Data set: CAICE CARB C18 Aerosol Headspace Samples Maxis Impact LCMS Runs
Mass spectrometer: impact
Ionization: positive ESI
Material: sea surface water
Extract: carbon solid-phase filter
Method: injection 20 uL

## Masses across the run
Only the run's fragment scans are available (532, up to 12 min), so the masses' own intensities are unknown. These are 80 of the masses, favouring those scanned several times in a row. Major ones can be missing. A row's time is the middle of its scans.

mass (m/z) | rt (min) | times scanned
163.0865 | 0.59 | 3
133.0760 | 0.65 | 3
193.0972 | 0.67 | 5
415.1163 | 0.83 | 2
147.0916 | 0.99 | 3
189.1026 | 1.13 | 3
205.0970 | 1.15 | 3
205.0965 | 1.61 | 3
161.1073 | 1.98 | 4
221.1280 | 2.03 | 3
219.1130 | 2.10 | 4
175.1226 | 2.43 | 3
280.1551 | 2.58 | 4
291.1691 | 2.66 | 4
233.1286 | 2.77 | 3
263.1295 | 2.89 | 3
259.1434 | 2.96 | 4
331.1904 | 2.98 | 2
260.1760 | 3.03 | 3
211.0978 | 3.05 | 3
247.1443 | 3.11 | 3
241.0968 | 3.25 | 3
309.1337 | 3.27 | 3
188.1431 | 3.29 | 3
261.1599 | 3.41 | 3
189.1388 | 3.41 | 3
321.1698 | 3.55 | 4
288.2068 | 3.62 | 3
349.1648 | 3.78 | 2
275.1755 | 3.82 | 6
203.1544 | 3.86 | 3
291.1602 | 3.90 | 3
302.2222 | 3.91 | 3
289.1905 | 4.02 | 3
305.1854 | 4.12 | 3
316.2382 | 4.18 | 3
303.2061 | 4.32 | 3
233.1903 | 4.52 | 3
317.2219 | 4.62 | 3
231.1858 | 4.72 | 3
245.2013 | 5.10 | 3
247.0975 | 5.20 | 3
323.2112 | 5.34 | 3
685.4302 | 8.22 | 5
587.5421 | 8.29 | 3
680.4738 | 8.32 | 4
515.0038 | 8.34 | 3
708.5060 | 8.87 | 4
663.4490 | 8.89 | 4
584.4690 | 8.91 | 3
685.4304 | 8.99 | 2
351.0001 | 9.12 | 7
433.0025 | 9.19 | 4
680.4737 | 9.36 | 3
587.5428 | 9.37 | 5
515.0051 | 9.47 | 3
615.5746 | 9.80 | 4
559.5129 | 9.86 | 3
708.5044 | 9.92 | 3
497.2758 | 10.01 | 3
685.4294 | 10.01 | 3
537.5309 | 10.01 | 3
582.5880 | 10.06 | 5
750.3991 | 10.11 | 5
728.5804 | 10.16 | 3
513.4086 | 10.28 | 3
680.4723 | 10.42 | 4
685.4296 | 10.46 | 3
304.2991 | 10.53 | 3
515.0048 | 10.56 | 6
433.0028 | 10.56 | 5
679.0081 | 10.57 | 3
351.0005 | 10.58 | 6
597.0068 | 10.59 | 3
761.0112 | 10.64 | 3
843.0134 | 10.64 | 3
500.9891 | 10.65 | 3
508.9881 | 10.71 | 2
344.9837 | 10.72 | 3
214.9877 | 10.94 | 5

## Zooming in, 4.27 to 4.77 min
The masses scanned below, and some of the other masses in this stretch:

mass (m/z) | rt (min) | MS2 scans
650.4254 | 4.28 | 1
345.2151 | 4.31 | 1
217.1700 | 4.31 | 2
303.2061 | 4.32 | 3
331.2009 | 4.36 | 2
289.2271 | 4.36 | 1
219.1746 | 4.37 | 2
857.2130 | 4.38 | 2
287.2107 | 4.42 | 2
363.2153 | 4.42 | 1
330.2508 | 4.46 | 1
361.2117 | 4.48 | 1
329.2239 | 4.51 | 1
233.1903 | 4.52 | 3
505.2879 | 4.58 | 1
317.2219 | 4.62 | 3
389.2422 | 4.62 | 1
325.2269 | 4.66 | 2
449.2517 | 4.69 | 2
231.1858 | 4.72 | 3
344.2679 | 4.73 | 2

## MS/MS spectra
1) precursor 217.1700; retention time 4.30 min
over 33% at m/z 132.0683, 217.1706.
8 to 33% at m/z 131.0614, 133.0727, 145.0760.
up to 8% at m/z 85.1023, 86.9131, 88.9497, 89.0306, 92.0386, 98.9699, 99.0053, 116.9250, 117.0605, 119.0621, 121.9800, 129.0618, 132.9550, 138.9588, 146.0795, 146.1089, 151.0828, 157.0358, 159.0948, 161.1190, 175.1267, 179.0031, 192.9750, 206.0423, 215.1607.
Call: Ion C14H21N2+, likely [M+H]+ of C14H20N2; structure open. This scan alone may not settle the call.
Fragment ions:
- m/z 217.1706 C14H21N2+ precursor
- m/z 145.0760 C9H9N2+ loss of C5H12
- m/z 131.0614 C8H7N2+ loss of C6H14
- m/z 119.0621 C7H7N2+ loss of C7H14

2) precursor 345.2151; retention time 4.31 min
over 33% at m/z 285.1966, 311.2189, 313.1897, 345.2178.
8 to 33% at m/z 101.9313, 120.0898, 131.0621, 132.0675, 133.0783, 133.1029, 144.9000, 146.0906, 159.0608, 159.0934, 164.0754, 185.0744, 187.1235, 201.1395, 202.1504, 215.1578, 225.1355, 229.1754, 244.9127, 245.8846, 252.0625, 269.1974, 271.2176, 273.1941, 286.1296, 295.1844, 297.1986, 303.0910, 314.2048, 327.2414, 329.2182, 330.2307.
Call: Precursor loses CH4O to 313.1897, C2H4O2 to 285.1966, C2H2O3 to 271.2176. Fragments with one fitting formula: 146.0906 C5H12N3O2+. Formula: undetermined. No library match.

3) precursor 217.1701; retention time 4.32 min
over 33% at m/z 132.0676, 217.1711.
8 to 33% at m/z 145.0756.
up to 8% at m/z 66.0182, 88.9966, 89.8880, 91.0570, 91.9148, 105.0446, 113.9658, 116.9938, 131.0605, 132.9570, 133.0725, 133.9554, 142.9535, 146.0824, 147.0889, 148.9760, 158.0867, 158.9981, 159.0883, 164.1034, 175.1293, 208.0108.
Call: Ion C14H21N2+, likely [M+H]+ of C14H20N2; structure open. This scan alone may not settle the call.
Fragment ions:
- m/z 217.1711 C14H21N2+ precursor
- m/z 145.0756 C9H9N2+ loss of C5H12
- m/z 131.0605 C8H7N2+ loss of C6H14
- m/z 105.0446 C6H5N2+
Ranked candidates for C14H20N2 [M+H]+:
- 2-heptyl-1H-benzimidazole, CCCCCCCc1nc2ccccc2[nH]1: 27%
- other: 73%

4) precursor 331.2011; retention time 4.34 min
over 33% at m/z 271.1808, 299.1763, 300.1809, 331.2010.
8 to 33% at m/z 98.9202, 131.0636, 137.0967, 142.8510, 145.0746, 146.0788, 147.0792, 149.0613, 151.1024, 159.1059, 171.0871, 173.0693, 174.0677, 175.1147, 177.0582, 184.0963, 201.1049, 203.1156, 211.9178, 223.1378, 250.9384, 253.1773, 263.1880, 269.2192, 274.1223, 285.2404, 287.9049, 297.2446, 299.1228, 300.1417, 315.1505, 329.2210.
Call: Precursor loses CH4O to 299.1763, C2H4O2 to 271.1808. Ranked ion formulas (unconfirmed): C19H27N2O3+, score 0.12. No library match.

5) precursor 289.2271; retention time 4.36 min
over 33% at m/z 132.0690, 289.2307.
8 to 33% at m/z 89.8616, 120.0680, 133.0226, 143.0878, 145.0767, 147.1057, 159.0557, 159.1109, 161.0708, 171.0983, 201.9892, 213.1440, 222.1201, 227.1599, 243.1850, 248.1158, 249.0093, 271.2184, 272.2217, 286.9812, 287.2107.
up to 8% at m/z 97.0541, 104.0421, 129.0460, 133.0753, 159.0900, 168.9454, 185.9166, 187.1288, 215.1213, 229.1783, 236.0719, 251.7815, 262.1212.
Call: Best ion formula, uncertain: C18H29N2O+.

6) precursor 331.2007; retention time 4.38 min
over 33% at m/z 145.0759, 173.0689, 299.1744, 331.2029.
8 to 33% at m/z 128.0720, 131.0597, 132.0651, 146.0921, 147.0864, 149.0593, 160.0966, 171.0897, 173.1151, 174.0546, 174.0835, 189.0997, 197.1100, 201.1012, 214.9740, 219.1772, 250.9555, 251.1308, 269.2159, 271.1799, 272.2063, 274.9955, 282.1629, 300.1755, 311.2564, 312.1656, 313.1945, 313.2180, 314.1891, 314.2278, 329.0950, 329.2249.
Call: Best ion formula, uncertain: C19H27N2O3+. The call may need more than this one scan.
Fragment ions:
- m/z 331.2029 C19H27N2O3+ precursor
- m/z 313.1945 C19H25N2O2+ loss of H2O
- m/z 299.1744 C18H23N2O2+ loss of CH4O
- m/z 271.1799 C17H23N2O+ loss of C2H4O2
- m/z 201.1012 C12H13N2O+
- m/z 174.0546 C10H8NO2+
- m/z 173.0689 C10H9N2O+
- m/z 160.0966 C7H14NO3+
- m/z 149.0593 C9H9O2+
- m/z 145.0759 C9H9N2+
- m/z 132.0651 C5H10NO3+
- m/z 131.0597 C8H7N2+
- m/z 128.0720 C6H10NO2+

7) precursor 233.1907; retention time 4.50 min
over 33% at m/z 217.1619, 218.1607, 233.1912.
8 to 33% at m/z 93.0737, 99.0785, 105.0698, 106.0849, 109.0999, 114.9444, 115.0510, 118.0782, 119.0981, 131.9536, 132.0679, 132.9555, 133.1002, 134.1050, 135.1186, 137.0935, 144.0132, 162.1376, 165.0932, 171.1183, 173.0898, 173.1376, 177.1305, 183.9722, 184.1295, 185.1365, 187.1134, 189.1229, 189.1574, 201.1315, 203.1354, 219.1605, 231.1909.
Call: Best ion formula, uncertain: C16H25O+. Much of the strong signal is not assigned to this ion.

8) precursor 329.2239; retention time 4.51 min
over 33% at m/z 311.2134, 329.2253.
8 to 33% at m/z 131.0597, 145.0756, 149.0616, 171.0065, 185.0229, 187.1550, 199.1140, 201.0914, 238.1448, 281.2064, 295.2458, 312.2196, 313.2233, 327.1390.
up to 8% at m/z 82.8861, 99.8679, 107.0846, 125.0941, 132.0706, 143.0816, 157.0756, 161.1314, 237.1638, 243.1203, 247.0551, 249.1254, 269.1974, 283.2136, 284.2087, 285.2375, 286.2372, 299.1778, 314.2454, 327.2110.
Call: Precursor loses H2O to 311.2134, CO2 to 285.2375. Ranked ion formulas (unconfirmed): C17H33N2O2S+, score 0.22; C20H29N2O2+, score 0.12. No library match.

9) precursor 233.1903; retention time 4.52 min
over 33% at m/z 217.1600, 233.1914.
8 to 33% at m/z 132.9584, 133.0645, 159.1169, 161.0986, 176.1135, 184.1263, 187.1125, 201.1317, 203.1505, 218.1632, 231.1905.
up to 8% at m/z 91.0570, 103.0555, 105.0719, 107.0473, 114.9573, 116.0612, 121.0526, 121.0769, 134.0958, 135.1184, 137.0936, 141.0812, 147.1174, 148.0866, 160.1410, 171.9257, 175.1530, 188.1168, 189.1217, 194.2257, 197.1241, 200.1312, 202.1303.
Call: Best ion formula, uncertain: C16H25O+.
Fragment ions:
- m/z 233.1914 C16H25O+ precursor
- m/z 217.1600 C15H21O+ loss of CH4
- m/z 159.1169 C12H15+ loss of C4H10O
- m/z 147.1174 C11H15+ loss of C5H10O
- m/z 135.1184 C10H15+ loss of C6H10O
- m/z 133.0645 C9H9O+
- m/z 107.0473 C7H7O+
- m/z 103.0555 C8H7+
Ranked candidates for C16H24O [M+H]+:
- 1-(2,6,6-Trimethyl-2-cyclohexen-1-yl)-1,6-heptadien-3-one, C=CCCC(=O)C=CC1C(C)=CCCC1(C)C: 16%
- other: 84%

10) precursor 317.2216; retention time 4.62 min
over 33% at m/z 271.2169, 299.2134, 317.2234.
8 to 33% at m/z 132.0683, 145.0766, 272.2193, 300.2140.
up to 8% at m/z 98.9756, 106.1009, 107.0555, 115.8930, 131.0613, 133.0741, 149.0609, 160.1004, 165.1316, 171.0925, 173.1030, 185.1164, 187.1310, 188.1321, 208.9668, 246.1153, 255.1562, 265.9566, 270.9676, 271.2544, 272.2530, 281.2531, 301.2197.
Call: Ion C19H29N2O2+, likely [M+H]+ of C19H28N2O2; structure open.
Fragment ions:
- m/z 317.2234 C19H29N2O2+ precursor
- m/z 299.2134 C19H27N2O+ loss of H2O
- m/z 271.2169 C18H27N2+ loss of CH2O2
- m/z 145.0766 C9H9N2+
- m/z 131.0613 C8H7N2+
Ranked candidates for C19H28N2O2 [M+H]+:
- O=C(O)CCCCCCCCCCCc1nc2ccccc2[nH]1 (in silico): 22%
- other: 78%

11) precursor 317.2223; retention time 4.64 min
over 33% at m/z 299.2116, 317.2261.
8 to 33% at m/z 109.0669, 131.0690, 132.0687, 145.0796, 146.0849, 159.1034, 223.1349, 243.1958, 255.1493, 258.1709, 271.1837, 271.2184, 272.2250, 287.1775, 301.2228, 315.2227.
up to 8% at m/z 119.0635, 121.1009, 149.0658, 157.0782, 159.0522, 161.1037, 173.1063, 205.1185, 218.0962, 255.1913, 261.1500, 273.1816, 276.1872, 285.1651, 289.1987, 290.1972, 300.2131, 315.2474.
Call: Ion C19H29N2O2+, likely [M+H]+ of C19H28N2O2; structure open. This scan alone may not settle the call.
Fragment ions:
- m/z 317.2261 C19H29N2O2+ precursor
- m/z 299.2116 C19H27N2O+ loss of H2O
- m/z 287.1775 C17H23N2O2+ loss of C2H6
- m/z 271.2184 C18H27N2+ loss of CH2O2
- m/z 271.1837 C17H23N2O+ loss of C2H6O
- m/z 255.1493 C16H19N2O+
- m/z 173.1063 C11H13N2+
- m/z 121.1009 C9H13+
Ranked candidates for C19H28N2O2 [M+H]+:
- O=C(O)CCCCCCCCCCCc1nc2ccccc2[nH]1 (in silico): 19%
- other: 81%

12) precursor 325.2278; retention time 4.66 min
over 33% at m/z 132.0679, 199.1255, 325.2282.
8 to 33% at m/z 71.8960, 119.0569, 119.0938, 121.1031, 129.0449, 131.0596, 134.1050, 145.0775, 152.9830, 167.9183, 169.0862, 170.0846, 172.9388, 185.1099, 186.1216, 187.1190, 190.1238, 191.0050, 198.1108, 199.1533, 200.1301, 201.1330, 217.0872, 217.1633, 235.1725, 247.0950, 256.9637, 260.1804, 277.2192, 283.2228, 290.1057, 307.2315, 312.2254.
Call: Best ion formula, uncertain: C21H29N2O+. This scan alone may not settle the call. Much of the strong signal is not assigned to this ion.

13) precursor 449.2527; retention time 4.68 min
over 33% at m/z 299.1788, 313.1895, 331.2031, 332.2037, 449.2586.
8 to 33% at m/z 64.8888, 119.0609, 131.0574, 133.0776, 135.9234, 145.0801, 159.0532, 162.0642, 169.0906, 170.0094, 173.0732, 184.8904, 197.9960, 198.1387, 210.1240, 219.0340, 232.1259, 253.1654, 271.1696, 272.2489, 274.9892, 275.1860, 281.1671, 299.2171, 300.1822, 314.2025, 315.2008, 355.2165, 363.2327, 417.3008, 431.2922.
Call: Ranked ion formulas (unconfirmed): C26H33N4O3+, score 0.10. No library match.

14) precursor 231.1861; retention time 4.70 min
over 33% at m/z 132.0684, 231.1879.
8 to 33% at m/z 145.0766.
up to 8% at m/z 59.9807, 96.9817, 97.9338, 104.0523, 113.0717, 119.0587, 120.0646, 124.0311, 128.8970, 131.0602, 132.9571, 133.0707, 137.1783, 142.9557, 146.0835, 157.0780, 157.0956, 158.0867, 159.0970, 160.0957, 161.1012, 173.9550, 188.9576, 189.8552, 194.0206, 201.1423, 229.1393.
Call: Ion C15H23N2+, likely [M+H]+ of C15H22N2; structure open. This scan alone may not settle the call.
Fragment ions:
- m/z 231.1879 C15H23N2+ precursor
- m/z 145.0766 C9H9N2+ loss of C6H14
- m/z 131.0602 C8H7N2+
- m/z 119.0587 C7H7N2+

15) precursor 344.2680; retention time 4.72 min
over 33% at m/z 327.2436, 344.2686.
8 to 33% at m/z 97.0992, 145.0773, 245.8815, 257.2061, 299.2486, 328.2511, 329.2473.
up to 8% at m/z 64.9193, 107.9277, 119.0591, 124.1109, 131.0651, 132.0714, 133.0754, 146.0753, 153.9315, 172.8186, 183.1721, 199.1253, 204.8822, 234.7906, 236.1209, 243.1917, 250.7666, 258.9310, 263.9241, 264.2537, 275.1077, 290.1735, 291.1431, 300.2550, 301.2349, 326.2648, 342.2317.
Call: Precursor loses NH3 to 327.2436, CH3NO to 299.2486. Ranked ion formulas (unconfirmed): C21H34N3O+, score 0.86. The first would be C21H33N3O as [M+H]+. Assuming C21H34N3O+: peaks explained: 327.2436 C21H31N2O+, 299.2486 C20H31N2+, 199.1253 C13H15N2+, 145.0773 C9H9N2+, 133.0754 C8H9N2+, 124.1109 C8H14N+, 119.0591 C7H7N2+. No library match.

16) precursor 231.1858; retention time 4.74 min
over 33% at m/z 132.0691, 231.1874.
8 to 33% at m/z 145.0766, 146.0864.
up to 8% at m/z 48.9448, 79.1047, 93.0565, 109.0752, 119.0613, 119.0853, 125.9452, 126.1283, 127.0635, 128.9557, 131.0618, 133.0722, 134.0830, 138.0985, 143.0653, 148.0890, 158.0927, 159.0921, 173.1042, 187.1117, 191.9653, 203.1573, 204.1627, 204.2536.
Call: [M+H]+ of C15H22N2; best candidate, uncertain: 2-octyl-1H-benzimidazole, CCCCCCCCc1nc2ccccc2[nH]1. Class: Benzimidazoles.
Fragment ions:
- m/z 231.1874 C15H23N2+ precursor
- m/z 159.0921 C10H11N2+ loss of C5H12
- m/z 145.0766 C9H9N2+ loss of C6H14
- m/z 131.0618 C8H7N2+
- m/z 119.0853 C9H11+
- m/z 119.0613 C7H7N2+
- m/z 109.0752 C6H9N2+
Ranked candidates for C15H22N2 [M+H]+:
- 2-octyl-1H-benzimidazole, CCCCCCCCc1nc2ccccc2[nH]1: 65%
- other: 35%

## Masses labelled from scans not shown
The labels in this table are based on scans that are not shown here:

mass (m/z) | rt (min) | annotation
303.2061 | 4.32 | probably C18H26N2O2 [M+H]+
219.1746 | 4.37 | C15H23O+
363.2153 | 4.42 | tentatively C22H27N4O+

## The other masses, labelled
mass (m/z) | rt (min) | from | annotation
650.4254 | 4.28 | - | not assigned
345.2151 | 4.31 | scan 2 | not assigned
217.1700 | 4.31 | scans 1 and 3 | probably C14H20N2 [M+H]+
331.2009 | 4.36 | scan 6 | tentatively C19H27N2O3+
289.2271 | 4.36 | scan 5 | tentatively C18H29N2O+
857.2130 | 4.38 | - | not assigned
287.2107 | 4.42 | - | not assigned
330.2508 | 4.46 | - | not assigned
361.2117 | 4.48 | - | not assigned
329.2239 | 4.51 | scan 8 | not assigned
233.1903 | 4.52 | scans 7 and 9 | tentatively C16H25O+ (the spectrum may be mixed)
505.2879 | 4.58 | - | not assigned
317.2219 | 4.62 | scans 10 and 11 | probably C19H28N2O2 [M+H]+
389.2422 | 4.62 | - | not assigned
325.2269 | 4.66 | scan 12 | tentatively C21H29N2O+ (the spectrum may be mixed)
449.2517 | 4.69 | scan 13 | not assigned
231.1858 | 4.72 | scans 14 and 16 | tentatively 2-octyl-1H-benzimidazole, C15H22N2 [M+H]+
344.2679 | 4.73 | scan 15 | not assigned